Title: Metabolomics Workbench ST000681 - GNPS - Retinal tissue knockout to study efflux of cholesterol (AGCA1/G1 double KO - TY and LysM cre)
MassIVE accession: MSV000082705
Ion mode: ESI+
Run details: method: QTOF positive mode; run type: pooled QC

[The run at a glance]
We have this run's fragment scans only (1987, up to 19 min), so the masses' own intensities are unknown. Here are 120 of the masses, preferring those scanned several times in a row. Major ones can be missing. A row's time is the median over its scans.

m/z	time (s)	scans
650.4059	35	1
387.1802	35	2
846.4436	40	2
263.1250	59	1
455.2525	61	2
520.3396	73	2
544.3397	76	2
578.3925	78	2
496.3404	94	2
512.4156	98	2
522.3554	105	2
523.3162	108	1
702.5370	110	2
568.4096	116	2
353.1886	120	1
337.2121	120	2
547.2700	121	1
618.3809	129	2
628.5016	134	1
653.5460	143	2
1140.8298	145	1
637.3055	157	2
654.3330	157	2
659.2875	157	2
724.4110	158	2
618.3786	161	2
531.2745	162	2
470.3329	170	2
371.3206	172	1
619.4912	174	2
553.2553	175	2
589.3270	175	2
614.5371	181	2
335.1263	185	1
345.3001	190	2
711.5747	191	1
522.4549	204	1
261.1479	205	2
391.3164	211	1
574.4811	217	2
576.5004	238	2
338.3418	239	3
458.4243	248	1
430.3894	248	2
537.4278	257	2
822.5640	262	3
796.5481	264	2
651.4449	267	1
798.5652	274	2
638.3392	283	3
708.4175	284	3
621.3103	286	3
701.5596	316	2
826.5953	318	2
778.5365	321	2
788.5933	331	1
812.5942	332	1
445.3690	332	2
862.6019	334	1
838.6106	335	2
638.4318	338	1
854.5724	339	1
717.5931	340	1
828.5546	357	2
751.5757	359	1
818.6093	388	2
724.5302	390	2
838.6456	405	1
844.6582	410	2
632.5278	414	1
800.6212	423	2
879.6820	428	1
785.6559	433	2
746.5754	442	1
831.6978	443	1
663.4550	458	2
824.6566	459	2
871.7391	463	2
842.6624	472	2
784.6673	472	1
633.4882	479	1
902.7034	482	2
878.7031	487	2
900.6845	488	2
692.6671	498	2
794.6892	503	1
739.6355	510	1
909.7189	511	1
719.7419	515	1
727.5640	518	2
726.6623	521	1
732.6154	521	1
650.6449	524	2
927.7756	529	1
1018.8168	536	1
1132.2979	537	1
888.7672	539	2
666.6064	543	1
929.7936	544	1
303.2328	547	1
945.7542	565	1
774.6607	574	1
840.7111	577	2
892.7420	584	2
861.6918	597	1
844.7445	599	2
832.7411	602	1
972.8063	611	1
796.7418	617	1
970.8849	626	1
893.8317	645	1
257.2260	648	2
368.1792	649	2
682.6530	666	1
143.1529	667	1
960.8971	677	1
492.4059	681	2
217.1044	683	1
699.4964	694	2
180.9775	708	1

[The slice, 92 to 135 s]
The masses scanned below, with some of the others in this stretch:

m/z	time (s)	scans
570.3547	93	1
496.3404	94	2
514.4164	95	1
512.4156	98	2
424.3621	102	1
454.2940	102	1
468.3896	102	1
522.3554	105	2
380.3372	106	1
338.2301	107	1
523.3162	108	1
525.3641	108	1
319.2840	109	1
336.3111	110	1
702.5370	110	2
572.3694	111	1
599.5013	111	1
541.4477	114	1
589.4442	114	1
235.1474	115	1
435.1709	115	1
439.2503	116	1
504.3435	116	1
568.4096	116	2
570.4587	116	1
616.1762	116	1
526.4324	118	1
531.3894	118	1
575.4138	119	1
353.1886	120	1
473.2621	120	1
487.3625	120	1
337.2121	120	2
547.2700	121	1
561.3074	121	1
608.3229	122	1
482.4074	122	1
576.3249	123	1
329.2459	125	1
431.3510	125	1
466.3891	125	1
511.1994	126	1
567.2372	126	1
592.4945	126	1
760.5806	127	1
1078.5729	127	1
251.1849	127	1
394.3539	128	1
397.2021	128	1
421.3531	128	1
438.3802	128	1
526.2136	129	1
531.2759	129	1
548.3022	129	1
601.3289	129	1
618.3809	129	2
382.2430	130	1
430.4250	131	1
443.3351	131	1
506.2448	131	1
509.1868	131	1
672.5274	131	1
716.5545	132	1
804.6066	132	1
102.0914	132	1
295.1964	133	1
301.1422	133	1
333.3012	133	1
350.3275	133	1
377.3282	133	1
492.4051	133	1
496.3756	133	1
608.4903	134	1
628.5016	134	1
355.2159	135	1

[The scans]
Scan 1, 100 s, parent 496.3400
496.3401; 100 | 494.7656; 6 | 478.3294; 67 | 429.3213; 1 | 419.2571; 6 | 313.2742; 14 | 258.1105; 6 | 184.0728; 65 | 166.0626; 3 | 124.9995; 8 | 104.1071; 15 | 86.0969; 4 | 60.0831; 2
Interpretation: LPC 16:0, C24H50NO7P, [M+H]+; lysophosphatidylcholine by its class-specific fragments. Branching and the place of the chain on the backbone are not determined.
Assigned peaks:
496.3401 = C24H51NO7P+ precursor
478.3294 = C24H49NO6P+
419.2571 = C21H40O6P+
313.2742 = C19H37O3+
184.0728 = C5H15NO4P+
166.0626 = C5H13NO3P+
124.9995 = C2H6O4P+
104.1071 = C5H14NO+
86.0969 = C5H12N+

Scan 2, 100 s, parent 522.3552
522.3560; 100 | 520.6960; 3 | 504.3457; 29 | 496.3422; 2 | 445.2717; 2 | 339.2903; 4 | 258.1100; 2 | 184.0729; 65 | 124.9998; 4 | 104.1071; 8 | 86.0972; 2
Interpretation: [M+H]+ of LPC 18:1, C26H52NO7P (rule-based lipid annotation). Double-bond position and branching are not determined.
Assigned peaks:
522.3560 = C26H53NO7P+ precursor
504.3457 = C26H51NO6P+
339.2903 = C21H39O3+
184.0729 = C5H15NO4P+
124.9998 = C2H6O4P+
104.1071 = C5H14NO+

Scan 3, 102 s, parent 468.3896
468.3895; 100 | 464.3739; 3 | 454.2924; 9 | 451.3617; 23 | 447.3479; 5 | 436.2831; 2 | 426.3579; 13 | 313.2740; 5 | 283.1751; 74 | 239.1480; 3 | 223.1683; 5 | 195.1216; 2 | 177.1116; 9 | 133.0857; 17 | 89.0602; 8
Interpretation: Ion C24H54NO7+, likely [M+NH4]+ of C24H50O7; structure open. Estimated probability 0.95.
Chance of each structure for C24H50O7 [M+NH4]+:
Hexaethylene glycol monododecyl ether, CCCCCCCCCCCCOCCOCCOCCOCCOCCOCCO (0.45)
CCCCCCCCCCC(C)OCCOCCOCCOCCOCCOCCO (in silico) (0.04)
CCCCCCCC(CCCC)OCCOCCOCCOCCOCCOCCO (0.03)
other (0.48)
Assigned peaks:
468.3895 = C24H54NO7+ precursor
451.3617 = C24H51O7+
283.1751 = C12H27O7+
223.1683 = C14H23O2+

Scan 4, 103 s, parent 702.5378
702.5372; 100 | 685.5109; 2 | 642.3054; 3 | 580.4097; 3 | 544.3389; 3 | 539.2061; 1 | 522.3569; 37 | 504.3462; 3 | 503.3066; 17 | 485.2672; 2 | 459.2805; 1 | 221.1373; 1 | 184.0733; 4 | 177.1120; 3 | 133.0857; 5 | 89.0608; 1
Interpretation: Tentative composition C35H76NO12+.

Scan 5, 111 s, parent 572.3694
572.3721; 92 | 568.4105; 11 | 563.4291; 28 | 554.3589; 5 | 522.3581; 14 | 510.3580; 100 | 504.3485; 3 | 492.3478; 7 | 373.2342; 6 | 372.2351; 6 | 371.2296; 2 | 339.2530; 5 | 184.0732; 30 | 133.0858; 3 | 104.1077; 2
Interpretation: Ranked ion formulas (unconfirmed): C30H55NO7P+ 0.43.

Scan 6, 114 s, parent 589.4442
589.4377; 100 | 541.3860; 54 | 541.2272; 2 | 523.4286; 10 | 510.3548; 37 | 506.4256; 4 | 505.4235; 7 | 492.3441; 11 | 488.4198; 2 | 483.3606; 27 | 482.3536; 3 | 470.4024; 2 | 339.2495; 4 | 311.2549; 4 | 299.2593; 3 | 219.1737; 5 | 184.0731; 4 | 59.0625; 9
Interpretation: Ranked ion formulas (unconfirmed): C31H61N2O8+ 0.13.

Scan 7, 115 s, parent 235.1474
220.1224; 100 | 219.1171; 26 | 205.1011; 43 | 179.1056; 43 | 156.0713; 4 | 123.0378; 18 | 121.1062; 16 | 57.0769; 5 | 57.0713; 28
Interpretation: Tentative composition C18H19+. Estimated probability 0.70.
Assigned peaks:
219.1171 = C17H15+
205.1011 = C16H13+

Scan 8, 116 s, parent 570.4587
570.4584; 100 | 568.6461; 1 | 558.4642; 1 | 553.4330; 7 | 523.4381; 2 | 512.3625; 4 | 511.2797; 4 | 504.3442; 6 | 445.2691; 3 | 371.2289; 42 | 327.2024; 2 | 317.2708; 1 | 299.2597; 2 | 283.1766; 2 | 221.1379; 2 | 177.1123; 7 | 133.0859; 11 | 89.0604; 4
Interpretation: Ion C29H64NO9+, likely [M+NH4]+ of C29H60O9; structure open. Estimated probability 0.94.
Chance of each structure for C29H60O9 [M+NH4]+:
CCCCCCCCCCCC(C)OCCOCCOCCOCCOCCOCCOCCOCCO (0.23)
CCCCCCCCCCCCCOCCOCCOCCOCCOCCOCCOCCOCCO (0.06)
CCCCCCC(CCCCCC)OCCOCCOCCOCCOCCOCCOCCOCCO (in silico) (0.03)
other (0.68)
Assigned peaks:
570.4584 = C29H64NO9+ precursor
553.4330 = C29H61O9+
371.2289 = C16H35O9+
327.2024 = C14H31O8+
221.1379 = C10H21O5+
177.1123 = C8H17O4+
133.0859 = C6H13O3+
89.0604 = C4H9O2+

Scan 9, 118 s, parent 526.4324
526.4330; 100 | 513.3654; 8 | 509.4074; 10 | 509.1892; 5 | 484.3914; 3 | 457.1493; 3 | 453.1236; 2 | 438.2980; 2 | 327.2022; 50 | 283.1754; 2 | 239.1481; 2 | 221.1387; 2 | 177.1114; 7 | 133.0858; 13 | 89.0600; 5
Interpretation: Ion C27H60NO8+, likely [M+NH4]+ of C27H56O8; structure open. Estimated probability 0.91.
Assigned peaks:
526.4330 = C27H60NO8+ precursor
509.4074 = C27H57O8+
327.2022 = C14H31O8+
283.1754 = C12H27O7+
239.1481 = C10H23O6+

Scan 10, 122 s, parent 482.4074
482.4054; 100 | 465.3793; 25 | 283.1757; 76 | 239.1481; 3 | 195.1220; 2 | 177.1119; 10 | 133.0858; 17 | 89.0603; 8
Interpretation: Ion C25H56NO7+, likely [M+NH4]+ of C25H52O7; structure open. Estimated probability 0.94. Class: Organooxygen compounds.
Chance of each structure for C25H52O7 [M+NH4]+:
CCCCCCCCCCCCCOCCOCCOCCOCCOCCOCCO (0.22)
CCCCCCCCCCCC(C)OCCOCCOCCOCCOCCOCCO (in silico) (0.10)
other (0.68)
Assigned peaks:
482.4054 = C25H56NO7+ precursor
465.3793 = C25H53O7+
283.1757 = C12H27O7+
239.1481 = C10H23O6+

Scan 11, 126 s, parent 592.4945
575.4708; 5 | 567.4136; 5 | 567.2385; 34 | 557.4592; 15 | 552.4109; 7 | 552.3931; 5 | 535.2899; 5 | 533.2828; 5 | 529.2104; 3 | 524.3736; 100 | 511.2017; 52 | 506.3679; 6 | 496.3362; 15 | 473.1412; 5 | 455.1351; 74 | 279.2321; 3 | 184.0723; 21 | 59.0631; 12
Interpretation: Tentative composition C36H66NO5+. This spectrum alone may not be enough to confirm it. Much of the strong signal is not assigned to this ion.

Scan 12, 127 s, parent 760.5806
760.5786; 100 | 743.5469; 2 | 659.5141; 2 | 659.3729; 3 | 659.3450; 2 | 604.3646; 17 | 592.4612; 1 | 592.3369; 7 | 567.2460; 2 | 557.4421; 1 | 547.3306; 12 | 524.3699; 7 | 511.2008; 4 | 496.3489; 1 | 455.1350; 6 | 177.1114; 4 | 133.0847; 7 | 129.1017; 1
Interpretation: Tentative composition C38H82NO13+.

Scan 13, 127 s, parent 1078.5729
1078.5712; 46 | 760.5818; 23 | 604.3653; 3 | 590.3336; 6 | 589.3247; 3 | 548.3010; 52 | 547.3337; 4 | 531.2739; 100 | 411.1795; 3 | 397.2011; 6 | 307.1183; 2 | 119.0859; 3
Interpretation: Tentative composition C66H80NO12+. Another ion of the same compound would help confirm this. Much of the strong signal is not assigned to this ion.

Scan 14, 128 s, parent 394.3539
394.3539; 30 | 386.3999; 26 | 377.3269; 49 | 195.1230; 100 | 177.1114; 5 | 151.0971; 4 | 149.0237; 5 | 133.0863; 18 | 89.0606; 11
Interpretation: Ion C21H48NO5+, likely [M+NH4]+ of C21H44O5; structure open. Estimated probability 0.94.
Chance of each structure for C21H44O5 [M+NH4]+:
2-[2-[2-(2-tridecoxyethoxy)ethoxy]ethoxy]ethanol, CCCCCCCCCCCCCOCCOCCOCCOCCO (0.26)
2-[2-[2-[2-(11-methyldodecoxy)ethoxy]ethoxy]ethoxy]ethanol, CC(C)CCCCCCCCCCOCCOCCOCCOCCO (0.03)
other (0.71)
Assigned peaks:
394.3539 = C21H48NO5+ precursor
377.3269 = C21H45O5+
195.1230 = C8H19O5+

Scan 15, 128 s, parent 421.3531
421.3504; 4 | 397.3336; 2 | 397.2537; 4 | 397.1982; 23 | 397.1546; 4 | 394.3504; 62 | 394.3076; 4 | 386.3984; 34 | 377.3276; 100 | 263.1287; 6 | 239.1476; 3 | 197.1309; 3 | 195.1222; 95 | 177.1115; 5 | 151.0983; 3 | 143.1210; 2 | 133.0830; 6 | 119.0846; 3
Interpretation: Composition C23H49O6+; not identified further. Another ion of the same compound would help confirm this. Estimated probability 0.96.
Assigned peaks:
421.3504 = C23H49O6+ precursor
377.3276 = C21H45O5+
195.1222 = C8H19O5+

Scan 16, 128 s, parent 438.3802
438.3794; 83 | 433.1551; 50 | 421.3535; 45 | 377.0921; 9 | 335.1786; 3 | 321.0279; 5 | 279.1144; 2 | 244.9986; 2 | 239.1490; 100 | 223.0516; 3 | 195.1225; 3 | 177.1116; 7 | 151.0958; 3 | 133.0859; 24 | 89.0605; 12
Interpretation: Ion C23H52NO6+, likely [M+NH4]+ of C23H48O6; structure open. Estimated probability 0.98. Class: Organooxygen compounds.
Chance of each structure for C23H48O6 [M+NH4]+:
2-[2-[2-[2-(2-tridecoxyethoxy)ethoxy]ethoxy]ethoxy]ethanol, CCCCCCCCCCCCCOCCOCCOCCOCCOCCO (0.16)
CCCCCCCCCCCC(C)OCCOCCOCCOCCOCCO (in silico) (0.06)
other (0.78)
Assigned peaks:
438.3794 = C23H52NO6+ precursor
421.3535 = C23H49O6+
239.1490 = C10H23O6+

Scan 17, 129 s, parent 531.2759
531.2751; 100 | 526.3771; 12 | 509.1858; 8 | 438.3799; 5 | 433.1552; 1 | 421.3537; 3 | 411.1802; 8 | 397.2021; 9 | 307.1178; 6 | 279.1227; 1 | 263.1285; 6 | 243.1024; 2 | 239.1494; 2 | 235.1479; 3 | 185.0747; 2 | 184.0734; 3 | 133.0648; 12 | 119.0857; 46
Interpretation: Tentative composition C33H39O6+. Another ion of the same compound would help confirm this. Estimated probability 0.88.
Assigned peaks:
531.2751 = C33H39O6+ precursor
411.1802 = C24H27O6+
397.2021 = C24H29O5+
307.1178 = C16H19O6+
263.1285 = C15H19O4+
243.1024 = C15H15O3+
239.1494 = C10H23O6+
235.1479 = C18H19+
133.0648 = C9H9O+
119.0857 = C9H11+

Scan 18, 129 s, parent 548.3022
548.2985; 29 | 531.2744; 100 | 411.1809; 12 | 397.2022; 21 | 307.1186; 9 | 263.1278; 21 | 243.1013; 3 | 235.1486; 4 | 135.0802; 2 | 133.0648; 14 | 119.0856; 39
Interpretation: Ion C33H42NO6+, likely [M+NH4]+ of C33H38O6; structure open. Estimated probability 0.90.
Assigned peaks:
548.2985 = C33H42NO6+ precursor
531.2744 = C33H39O6+
411.1809 = C24H27O6+
397.2022 = C24H29O5+
307.1186 = C16H19O6+
263.1278 = C15H19O4+
235.1486 = C18H19+
133.0648 = C9H9O+
119.0856 = C9H11+

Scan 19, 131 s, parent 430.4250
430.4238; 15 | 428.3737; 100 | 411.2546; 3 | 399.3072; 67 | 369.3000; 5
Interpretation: Tentative composition C26H56NO3+. This scan alone may not settle the call. Much of the strong signal is not assigned to this ion.

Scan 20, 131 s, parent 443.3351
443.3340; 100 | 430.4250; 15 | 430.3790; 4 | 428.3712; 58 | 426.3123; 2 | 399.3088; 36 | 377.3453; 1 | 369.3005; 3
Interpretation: Appears at about the same time as scan 16, and the two masses fit one molecule, C23H48O6, as [M+NH4]+ there and [M+Na]+ here. So this ion is probably C23H48NaO6+.

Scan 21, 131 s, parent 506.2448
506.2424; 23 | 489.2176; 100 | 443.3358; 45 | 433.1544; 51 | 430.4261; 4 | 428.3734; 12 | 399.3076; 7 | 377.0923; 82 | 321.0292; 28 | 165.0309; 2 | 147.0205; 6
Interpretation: Ion C23H42NO7P2+, likely [M+NH4]+ of C23H38O7P2; structure open. Estimated probability 0.79.
Chance of each structure for C23H38O7P2 [M+NH4]+:
CC(C)(C)c1cc(C(C)(C)C)c(OP2OCC3(CO2)COP(=O)(O)OC3)c(C(C)(C)C)c1 (in silico) (0.18)
other (0.82)
Assigned peaks:
506.2424 = C23H42NO7P2+ precursor
489.2176 = C23H39O7P2+
433.1544 = C19H31O7P2+
377.0923 = C15H23O7P2+
321.0292 = C11H15O7P2+
147.0205 = C5H8O3P+

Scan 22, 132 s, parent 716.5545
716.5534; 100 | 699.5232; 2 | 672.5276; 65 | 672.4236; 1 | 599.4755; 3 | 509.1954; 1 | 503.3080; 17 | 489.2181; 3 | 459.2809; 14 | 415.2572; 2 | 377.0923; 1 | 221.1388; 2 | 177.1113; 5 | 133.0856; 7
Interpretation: Tentative composition C36H78NO12+.

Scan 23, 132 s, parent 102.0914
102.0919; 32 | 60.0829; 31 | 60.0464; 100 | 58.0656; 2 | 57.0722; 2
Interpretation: Tentative composition C5H12NO+. Much of the strong signal is not assigned to this ion.

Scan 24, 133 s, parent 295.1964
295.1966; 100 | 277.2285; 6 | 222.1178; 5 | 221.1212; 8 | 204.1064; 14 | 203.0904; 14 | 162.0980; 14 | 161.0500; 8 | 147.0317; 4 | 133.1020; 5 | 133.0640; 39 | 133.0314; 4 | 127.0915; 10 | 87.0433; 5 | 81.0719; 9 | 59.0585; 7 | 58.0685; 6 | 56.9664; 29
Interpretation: Small ions: 133.1020 C10H13+, 87.0433 C4H7O2+.

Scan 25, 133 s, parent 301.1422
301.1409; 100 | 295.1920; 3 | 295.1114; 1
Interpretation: Tentative composition C16H22NaO4+. This scan alone may not settle the call.

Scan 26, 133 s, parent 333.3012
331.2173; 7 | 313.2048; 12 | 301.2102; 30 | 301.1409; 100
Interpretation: Composition C19H41O4+; not identified further. Another ion of the same compound would help confirm this. Much of the strong signal is not assigned to this ion.

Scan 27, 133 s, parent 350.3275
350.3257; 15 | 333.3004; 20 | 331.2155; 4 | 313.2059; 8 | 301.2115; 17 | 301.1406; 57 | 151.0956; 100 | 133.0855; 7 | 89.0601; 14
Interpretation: Ion C19H44NO4+, likely [M+NH4]+ of C19H40O4; structure open. Estimated probability 0.94. Class: Organooxygen compounds.
Chance of each structure for C19H40O4 [M+NH4]+:
2-[2-(2-tridecoxyethoxy)ethoxy]ethanol, CCCCCCCCCCCCCOCCOCCOCCO (0.50)
other (0.50)
Assigned peaks:
350.3257 = C19H44NO4+ precursor
333.3004 = C19H41O4+
151.0956 = C6H15O4+

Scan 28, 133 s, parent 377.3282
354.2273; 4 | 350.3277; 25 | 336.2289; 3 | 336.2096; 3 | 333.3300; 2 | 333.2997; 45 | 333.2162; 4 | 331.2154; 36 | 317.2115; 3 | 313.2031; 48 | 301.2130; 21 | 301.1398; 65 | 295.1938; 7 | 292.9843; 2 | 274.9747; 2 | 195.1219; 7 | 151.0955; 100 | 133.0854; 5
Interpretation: Tentative composition C21H45O5+. This scan alone may not settle the call.

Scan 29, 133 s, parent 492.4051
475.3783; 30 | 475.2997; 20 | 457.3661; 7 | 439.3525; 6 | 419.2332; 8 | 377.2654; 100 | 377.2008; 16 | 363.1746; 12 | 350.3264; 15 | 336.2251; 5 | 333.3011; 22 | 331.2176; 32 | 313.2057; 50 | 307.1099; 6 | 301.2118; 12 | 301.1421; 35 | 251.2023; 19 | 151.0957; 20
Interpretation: Tentative composition C30H54NO4+. This spectrum alone may not be enough to confirm it.

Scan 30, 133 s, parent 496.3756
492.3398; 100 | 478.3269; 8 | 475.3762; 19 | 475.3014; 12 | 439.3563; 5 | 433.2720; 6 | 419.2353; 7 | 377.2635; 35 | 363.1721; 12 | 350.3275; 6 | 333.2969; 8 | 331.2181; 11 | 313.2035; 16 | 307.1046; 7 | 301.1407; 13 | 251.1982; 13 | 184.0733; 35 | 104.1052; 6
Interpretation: Tentative composition C25H55NO6P+. Much of the strong signal is not assigned to this ion.

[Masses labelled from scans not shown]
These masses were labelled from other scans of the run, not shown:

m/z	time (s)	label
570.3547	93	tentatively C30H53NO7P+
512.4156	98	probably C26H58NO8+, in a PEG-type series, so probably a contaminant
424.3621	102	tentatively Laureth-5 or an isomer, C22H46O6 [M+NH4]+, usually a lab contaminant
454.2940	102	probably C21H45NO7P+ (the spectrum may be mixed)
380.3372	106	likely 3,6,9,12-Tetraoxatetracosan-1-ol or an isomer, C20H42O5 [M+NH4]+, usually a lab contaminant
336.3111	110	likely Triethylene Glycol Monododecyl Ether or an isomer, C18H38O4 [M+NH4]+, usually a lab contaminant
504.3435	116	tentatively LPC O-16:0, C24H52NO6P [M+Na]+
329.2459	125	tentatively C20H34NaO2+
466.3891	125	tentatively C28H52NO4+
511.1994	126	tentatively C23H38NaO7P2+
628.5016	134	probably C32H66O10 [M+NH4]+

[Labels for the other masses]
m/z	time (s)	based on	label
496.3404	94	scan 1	LPC 16:0, C24H50NO7P [M+H]+
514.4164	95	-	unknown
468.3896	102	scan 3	probably C24H50O7 [M+NH4]+, in a PEG-type series, so probably a contaminant
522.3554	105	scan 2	LPC 18:1, C26H52NO7P [M+H]+
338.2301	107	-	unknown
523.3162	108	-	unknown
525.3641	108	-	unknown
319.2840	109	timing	probably [M+H]+ of the molecule that gives 336.3111 (likely Triethylene Glycol Monododecyl Ether or an isomer), usually a lab contaminant
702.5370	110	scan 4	tentatively C35H76NO12+
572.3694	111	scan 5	unknown
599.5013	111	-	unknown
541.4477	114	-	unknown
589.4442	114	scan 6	unknown
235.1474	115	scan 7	tentatively C18H19+
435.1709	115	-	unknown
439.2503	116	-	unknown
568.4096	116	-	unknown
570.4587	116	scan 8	probably C29H60O9 [M+NH4]+
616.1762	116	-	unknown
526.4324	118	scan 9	probably C27H56O8 [M+NH4]+
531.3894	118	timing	probably [M+Na]+ of the molecule that gives 526.4324 (C27H56O8)
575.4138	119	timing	probably [M+Na]+ of the molecule that gives 570.4587 (C29H60O9)
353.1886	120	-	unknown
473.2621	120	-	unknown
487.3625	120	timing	probably [M+Na]+ of the molecule that gives 482.4074 (C25H52O7)
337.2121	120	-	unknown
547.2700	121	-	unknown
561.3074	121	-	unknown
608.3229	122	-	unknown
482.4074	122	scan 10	probably C25H52O7 [M+NH4]+
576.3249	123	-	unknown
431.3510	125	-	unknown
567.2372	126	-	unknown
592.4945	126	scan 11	tentatively C36H66NO5+ (the spectrum may be mixed)
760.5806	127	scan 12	tentatively C38H82NO13+
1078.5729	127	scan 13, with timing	probably [2M+NH4]+ of the molecule that gives 548.3022 (C33H38O6)
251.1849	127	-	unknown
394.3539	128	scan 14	probably C21H44O5 [M+NH4]+
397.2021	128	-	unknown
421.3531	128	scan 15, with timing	probably [M+H]+ of the molecule that gives 438.3802 (C23H48O6)
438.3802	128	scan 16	probably C23H48O6 [M+NH4]+
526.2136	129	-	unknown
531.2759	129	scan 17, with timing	probably [M+H]+ of the molecule that gives 548.3022 (C33H38O6)
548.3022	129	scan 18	probably C33H38O6 [M+NH4]+
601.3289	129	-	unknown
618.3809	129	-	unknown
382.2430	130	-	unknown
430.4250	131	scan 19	tentatively C26H56NO3+ (the spectrum may be mixed)
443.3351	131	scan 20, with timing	probably [M+Na]+ of the molecule that gives 438.3802 (C23H48O6)
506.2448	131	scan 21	probably C23H38O7P2 [M+NH4]+
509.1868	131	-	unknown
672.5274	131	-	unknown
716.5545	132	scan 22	tentatively C36H78NO12+
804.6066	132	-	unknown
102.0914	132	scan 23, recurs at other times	tentatively C5H12NO+ (the spectrum may be mixed) (perhaps background, or a peak's tail)
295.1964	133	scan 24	unknown
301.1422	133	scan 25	tentatively C16H22NaO4+
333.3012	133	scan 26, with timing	probably [M+H]+ of the molecule that gives 350.3275 (C19H40O4)
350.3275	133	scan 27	probably C19H40O4 [M+NH4]+
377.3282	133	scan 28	tentatively C21H45O5+
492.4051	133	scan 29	tentatively C30H54NO4+
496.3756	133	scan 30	tentatively C25H55NO6P+ (the spectrum may be mixed)
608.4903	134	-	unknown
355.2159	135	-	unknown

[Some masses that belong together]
- At 110 s, 2 masses probably come from one molecule, likely Triethylene Glycol Monododecyl Ether or an isomer (C18H38O4), usually a lab contaminant: 336.3111 [M+NH4]+ and 319.2840 [M+H]+.
- At 116 s, 2 masses probably come from one molecule, C29H60O9: 570.4587 [M+NH4]+ and 575.4138 [M+Na]+.
- At 118 s, 2 masses probably come from one molecule, C27H56O8: 526.4324 [M+NH4]+ and 531.3894 [M+Na]+.
- At 122 s, 2 masses probably come from one molecule, C25H52O7: 482.4074 [M+NH4]+ and 487.3625 [M+Na]+.
- At 128 s, 3 masses probably come from one molecule, C23H48O6: 438.3802 [M+NH4]+, 421.3531 [M+H]+ and 443.3351 [M+Na]+.
- At 129 s, 3 masses probably come from one molecule, C33H38O6: 548.3022 [M+NH4]+, 531.2759 [M+H]+ and 1078.5729 [2M+NH4]+.
- At 133 s, 2 masses probably come from one molecule, C19H40O4: 350.3275 [M+NH4]+ and 333.3012 [M+H]+.